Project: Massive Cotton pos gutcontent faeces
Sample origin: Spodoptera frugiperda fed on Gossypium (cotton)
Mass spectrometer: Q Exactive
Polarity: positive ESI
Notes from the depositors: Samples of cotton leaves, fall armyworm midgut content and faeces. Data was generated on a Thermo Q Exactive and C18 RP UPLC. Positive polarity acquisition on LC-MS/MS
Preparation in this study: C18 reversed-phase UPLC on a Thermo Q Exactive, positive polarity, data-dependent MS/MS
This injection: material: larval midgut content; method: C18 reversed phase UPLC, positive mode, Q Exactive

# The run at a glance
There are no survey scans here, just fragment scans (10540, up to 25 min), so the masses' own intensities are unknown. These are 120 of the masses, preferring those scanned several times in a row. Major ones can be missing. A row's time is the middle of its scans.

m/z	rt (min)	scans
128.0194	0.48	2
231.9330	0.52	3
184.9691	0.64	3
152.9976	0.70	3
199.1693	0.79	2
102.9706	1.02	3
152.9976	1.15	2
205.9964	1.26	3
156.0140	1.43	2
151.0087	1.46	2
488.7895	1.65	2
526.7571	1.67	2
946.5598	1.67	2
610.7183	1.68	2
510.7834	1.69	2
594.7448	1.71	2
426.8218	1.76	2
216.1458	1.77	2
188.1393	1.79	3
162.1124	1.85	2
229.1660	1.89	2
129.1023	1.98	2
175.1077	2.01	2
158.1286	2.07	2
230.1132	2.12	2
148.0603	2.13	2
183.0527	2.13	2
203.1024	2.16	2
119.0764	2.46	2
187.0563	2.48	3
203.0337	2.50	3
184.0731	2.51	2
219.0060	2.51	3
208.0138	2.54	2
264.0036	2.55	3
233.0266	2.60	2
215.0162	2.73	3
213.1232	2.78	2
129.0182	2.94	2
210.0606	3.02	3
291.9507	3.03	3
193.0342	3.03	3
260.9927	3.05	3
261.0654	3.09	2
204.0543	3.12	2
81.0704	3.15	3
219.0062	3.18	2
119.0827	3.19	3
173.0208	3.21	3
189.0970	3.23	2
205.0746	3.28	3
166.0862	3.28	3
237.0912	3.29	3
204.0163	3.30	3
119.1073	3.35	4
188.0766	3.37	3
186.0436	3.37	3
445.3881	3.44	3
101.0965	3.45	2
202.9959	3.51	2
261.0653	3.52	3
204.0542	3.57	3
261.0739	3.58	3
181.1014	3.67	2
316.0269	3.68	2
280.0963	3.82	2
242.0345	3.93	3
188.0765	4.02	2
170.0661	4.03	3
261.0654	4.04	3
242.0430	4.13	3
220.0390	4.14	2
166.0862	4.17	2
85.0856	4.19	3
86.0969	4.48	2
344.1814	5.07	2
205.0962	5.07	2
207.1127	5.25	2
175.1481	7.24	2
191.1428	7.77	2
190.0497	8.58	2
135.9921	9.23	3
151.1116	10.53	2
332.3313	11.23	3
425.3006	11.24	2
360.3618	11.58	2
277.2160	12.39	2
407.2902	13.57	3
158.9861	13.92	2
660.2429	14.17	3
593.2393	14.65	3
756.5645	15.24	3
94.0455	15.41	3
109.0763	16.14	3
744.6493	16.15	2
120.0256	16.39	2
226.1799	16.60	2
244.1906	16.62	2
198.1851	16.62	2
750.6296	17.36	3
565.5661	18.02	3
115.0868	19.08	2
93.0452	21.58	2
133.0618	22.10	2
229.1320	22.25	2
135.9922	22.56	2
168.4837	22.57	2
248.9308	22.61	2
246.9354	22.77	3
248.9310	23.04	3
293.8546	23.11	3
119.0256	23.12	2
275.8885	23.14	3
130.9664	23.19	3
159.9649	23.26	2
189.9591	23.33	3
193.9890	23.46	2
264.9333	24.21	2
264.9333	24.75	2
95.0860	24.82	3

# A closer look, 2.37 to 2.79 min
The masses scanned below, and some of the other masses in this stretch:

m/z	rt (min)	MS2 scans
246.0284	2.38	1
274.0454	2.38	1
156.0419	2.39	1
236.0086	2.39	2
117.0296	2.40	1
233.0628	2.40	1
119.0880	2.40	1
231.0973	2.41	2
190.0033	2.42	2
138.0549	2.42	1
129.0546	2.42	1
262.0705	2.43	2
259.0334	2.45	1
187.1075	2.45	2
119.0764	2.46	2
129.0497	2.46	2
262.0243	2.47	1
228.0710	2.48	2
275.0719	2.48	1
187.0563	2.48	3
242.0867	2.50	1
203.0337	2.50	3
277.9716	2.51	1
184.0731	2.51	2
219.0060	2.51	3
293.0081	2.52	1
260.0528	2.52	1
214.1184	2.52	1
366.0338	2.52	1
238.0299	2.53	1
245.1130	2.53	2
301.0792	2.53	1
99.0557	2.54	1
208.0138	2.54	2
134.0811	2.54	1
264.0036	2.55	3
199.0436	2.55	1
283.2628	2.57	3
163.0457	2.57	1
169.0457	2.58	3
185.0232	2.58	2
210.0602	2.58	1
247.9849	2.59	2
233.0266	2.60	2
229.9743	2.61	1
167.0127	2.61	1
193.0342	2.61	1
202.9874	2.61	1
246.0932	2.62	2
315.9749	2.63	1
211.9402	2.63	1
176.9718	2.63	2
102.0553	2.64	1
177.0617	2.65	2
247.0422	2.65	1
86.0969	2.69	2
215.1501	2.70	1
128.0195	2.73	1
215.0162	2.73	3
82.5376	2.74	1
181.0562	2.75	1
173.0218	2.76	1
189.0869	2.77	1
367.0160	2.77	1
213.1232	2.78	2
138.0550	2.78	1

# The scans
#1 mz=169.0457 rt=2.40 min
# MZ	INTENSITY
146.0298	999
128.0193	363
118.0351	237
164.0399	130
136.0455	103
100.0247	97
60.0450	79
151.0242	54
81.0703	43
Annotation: Probably not a sample metabolite as such: magnesium adduct ion, MgC5H9N2O3+.

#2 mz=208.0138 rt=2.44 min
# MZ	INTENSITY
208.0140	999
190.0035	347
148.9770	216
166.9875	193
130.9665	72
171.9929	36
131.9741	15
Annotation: Reads as inorganic or metal-containing ion.

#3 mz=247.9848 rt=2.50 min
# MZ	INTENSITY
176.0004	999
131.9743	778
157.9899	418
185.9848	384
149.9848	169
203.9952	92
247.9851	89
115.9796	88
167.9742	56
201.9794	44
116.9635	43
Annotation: Probably not a sample metabolite as such: iron adduct ion, FeC6H10NO6+.

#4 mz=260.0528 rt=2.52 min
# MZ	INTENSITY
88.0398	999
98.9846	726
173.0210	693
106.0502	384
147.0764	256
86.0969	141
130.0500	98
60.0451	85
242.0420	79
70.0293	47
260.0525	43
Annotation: [M+H]+ of C6H14NO8P; a weak lead is glycero-3-phosphoserine, NC(COP(=O)(O)OCC(O)CO)C(=O)O or something close to it.
Fragment ions:
60.0451 = C2H6NO+
70.0293 = C3H4NO+
86.0969 = C5H12N+
88.0398 = C3H6NO2+
98.9846 = H4O4P+
106.0502 = C3H8NO3+
130.0500 = C5H8NO3+
173.0210 = C3H10O6P+ loss of C3H5NO2
260.0525 = precursor
Ranked candidates for C6H14NO8P [M+H]+:
glycero-3-phosphoserine, NC(COP(=O)(O)OCC(O)CO)C(=O)O, p=0.43
NC(COP(=O)(O)OC(CO)CO)C(=O)O, p=0.05
none of these, p=0.52

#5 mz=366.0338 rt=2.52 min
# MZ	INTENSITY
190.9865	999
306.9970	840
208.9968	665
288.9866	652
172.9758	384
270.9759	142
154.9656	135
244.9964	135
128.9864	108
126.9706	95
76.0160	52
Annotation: Reads as inorganic or metal-containing ion.

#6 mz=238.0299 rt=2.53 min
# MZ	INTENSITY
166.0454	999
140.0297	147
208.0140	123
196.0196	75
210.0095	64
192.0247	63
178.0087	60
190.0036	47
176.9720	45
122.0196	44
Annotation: Formula candidates: C7H13NO4PS+ 0.12. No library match.

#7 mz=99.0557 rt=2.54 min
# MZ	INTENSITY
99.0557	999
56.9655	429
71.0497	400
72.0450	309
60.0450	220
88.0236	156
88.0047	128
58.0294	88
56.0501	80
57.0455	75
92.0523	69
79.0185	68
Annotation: The ion is C4H7N2O+. Possibly formed in the source.

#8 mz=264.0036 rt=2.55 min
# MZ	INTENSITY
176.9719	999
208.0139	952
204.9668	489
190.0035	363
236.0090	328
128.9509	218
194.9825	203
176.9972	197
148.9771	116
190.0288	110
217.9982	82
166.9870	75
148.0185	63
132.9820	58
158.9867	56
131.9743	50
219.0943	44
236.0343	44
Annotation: Reads as inorganic or metal-containing ion.

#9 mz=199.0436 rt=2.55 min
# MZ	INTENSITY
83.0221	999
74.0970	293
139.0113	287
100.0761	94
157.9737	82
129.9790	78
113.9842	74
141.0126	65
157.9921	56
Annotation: [M+Na]+ of C4H8N4O4; best candidate, uncertain: Allantoic acid, NC(=O)NC(NC(N)=O)C(=O)O. This ion alone may not settle the call.
Fragment ions:
139.0113 = C3H4N2NaO3+ loss of CH4N2O

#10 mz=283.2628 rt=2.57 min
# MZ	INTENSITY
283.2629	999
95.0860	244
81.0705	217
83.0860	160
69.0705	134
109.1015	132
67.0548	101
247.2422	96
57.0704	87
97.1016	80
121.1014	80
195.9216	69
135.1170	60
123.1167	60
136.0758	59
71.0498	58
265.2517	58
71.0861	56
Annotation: Likely formula C18H34O2 ([M+H]+, ion C18H35O2+).
Fragment ions:
57.0704 = C4H9+
67.0548 = C5H7+
69.0705 = C5H9+
71.0498 = C4H7O+
71.0861 = C5H11+
81.0705 = C6H9+
83.0860 = C6H11+
95.0860 = C7H11+
97.1016 = C7H13+
109.1015 = C8H13+
121.1014 = C9H13+
123.1167 = C9H15+
135.1170 = C10H15+
247.2422 = C18H31+ loss of 2 H2O
283.2629 = precursor

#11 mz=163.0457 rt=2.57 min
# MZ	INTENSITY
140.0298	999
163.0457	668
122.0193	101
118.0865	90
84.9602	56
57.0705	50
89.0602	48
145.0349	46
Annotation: No confident formula. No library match.

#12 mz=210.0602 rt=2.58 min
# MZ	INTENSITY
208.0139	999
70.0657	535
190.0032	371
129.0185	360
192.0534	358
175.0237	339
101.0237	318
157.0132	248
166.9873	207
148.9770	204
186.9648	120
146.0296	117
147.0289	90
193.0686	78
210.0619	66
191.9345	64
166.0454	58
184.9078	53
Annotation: The ion is C6H12NO7+.

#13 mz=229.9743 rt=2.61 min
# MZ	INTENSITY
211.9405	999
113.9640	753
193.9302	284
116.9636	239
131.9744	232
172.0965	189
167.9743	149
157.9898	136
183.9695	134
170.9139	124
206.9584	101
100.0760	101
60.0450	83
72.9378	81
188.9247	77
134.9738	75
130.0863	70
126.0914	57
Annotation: Reads as inorganic or metal-containing ion.

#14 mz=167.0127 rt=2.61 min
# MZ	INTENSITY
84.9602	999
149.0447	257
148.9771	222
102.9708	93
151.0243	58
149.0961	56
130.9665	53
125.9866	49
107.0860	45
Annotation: Probably not a sample metabolite as such: calcium adduct ion, CaC5H7N2O2+.

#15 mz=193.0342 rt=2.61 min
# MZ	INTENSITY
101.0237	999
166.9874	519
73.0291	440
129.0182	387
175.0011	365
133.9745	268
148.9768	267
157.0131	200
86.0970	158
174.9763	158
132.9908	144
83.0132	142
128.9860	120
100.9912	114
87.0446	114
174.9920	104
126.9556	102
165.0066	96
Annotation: Losses from the precursor: 2 H2O to 157.0131, CH2O2 + H2O to 129.0182. Fragments with one fitting formula: 101.0237 C4H5O3+, 87.0446 C4H7O2+, 83.0132 C4H3O2+, 73.0291 C3H5O2+. No confident formula. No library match.

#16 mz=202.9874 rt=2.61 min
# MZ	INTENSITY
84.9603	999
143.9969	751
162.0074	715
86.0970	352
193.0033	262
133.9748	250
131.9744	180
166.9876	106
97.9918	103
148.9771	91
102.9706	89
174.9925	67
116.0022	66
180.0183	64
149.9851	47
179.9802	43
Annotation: Probably not a sample metabolite as such: calcium adduct ion, CaC6H3N4O2+.

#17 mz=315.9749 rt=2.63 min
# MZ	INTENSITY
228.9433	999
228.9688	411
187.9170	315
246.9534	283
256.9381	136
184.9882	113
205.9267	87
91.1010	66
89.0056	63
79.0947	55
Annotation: Reads as inorganic or metal-containing ion.

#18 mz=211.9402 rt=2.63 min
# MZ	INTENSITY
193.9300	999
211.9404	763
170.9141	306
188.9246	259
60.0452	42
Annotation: Reads as inorganic or metal-containing ion.

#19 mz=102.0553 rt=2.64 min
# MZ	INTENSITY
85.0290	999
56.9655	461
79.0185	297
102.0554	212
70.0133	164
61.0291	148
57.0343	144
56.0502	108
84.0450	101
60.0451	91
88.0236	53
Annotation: Likely formula C4H7NO2 ([M+H]+, ion C4H8NO2+).
Fragment ions:
56.0502 = C3H6N+ loss of CH2O2
57.0343 = C3H5O+ loss of CH3NO
60.0451 = C2H6NO+ loss of C2H2O
61.0291 = C2H5O2+ loss of C2H3N
84.0450 = C4H6NO+ loss of H2O
85.0290 = C4H5O2+ loss of NH3
102.0554 = precursor

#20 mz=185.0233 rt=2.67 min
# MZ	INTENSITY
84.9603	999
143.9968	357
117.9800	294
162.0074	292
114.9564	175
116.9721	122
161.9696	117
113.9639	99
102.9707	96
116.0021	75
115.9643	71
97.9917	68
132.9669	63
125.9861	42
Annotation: Reads as inorganic or metal-containing ion.

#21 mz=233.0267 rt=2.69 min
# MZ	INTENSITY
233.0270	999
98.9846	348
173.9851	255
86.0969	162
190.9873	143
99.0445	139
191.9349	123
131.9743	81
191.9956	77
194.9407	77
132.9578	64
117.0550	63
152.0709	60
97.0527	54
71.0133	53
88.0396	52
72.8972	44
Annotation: Fragments with one fitting formula: 71.0133 C3H3O2+. No confident formula. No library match.

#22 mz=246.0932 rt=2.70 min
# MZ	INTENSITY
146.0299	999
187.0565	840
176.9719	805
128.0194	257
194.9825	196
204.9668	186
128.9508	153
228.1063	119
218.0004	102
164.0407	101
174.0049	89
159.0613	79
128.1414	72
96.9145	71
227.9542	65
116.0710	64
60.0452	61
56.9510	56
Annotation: Fragments with one fitting formula: 116.0710 C5H10NO2+, 60.0452 C2H6NO+. No confident formula. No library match.

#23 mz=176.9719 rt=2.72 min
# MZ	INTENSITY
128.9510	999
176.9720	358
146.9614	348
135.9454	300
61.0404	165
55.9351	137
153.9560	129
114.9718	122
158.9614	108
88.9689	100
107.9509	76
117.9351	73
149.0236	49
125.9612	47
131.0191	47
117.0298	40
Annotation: Reads as inorganic or metal-containing ion.

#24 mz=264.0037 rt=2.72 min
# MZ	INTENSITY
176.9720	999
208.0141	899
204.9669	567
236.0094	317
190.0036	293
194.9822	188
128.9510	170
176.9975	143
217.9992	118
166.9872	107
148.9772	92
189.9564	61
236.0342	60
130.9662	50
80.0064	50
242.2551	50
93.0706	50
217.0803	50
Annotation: Reads as inorganic or metal-containing ion.

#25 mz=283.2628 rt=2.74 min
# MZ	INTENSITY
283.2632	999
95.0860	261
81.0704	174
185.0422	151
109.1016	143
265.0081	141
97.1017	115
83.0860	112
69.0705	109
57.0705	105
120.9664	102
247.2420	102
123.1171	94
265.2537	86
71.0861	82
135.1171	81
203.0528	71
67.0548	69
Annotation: Likely formula C18H34O2 ([M+H]+, ion C18H35O2+).
Fragment ions:
57.0705 = C4H9+
67.0548 = C5H7+
69.0705 = C5H9+
71.0861 = C5H11+
81.0704 = C6H9+
83.0860 = C6H11+
95.0860 = C7H11+
97.1017 = C7H13+
109.1016 = C8H13+
123.1171 = C9H15+
135.1171 = C10H15+
247.2420 = C18H31+ loss of 2 H2O
265.2537 = C18H33O+ loss of H2O
283.2632 = precursor

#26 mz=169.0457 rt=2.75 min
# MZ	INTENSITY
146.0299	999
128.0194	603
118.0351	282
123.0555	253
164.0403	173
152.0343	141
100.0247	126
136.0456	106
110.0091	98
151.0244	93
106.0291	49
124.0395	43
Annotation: Probably not a sample metabolite as such: magnesium adduct ion, MgC5H9N2O3+.

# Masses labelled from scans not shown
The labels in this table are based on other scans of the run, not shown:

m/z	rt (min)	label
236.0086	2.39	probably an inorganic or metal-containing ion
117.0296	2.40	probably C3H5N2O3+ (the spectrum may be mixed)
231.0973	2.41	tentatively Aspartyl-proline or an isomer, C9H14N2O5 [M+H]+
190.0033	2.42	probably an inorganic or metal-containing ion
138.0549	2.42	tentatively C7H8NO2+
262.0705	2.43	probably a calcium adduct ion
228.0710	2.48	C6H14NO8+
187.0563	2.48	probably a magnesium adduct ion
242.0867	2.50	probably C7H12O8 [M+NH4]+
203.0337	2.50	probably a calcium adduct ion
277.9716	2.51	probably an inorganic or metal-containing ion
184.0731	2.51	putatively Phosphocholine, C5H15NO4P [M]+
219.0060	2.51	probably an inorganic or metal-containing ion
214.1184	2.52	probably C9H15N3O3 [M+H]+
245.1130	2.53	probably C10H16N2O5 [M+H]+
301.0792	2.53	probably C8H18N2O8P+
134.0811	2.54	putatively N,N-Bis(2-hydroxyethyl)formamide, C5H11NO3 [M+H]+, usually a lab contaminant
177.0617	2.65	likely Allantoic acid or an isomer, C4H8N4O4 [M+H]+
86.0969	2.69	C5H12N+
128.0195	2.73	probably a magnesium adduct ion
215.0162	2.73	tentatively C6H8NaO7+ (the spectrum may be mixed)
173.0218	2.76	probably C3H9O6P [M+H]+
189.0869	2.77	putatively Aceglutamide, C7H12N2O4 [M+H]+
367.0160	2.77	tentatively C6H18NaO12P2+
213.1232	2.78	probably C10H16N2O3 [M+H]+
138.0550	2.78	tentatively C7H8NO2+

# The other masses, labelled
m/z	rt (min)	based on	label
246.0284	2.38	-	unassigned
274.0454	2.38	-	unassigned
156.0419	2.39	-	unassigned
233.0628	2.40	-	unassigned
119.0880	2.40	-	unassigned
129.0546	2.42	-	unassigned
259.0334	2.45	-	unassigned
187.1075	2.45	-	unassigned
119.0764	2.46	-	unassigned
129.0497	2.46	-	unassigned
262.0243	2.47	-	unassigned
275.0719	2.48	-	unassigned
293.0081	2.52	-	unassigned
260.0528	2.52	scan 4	tentatively glycero-3-phosphoserine or an isomer, C6H14NO8P [M+H]+
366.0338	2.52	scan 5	probably an inorganic or metal-containing ion
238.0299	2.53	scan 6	unassigned
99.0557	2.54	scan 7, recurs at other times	probably C4H7N2O+ (perhaps background, or a peak's tail)
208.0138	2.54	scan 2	probably an inorganic or metal-containing ion
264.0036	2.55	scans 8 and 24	probably an inorganic or metal-containing ion
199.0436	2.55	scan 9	tentatively Allantoic acid, C4H8N4O4 [M+Na]+
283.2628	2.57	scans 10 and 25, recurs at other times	probably C18H34O2 [M+H]+ (perhaps background, or a peak's tail)
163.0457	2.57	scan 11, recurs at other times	unassigned (perhaps background, or a peak's tail)
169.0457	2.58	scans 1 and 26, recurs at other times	probably a magnesium adduct ion (perhaps background, or a peak's tail)
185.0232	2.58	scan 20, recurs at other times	probably an inorganic or metal-containing ion (perhaps background, or a peak's tail)
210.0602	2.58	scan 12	probably C6H12NO7+
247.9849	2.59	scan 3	probably an iron adduct ion
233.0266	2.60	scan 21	unassigned
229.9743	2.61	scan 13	probably an inorganic or metal-containing ion
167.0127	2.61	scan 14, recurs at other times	probably a calcium adduct ion (perhaps background, or a peak's tail)
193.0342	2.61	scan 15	unassigned
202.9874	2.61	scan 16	probably a calcium adduct ion
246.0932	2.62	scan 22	unassigned
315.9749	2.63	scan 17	probably an inorganic or metal-containing ion
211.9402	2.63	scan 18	probably an inorganic or metal-containing ion
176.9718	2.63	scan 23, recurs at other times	probably an inorganic or metal-containing ion (perhaps background, or a peak's tail)
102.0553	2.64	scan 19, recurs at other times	probably C4H7NO2 [M+H]+ (perhaps background, or a peak's tail)
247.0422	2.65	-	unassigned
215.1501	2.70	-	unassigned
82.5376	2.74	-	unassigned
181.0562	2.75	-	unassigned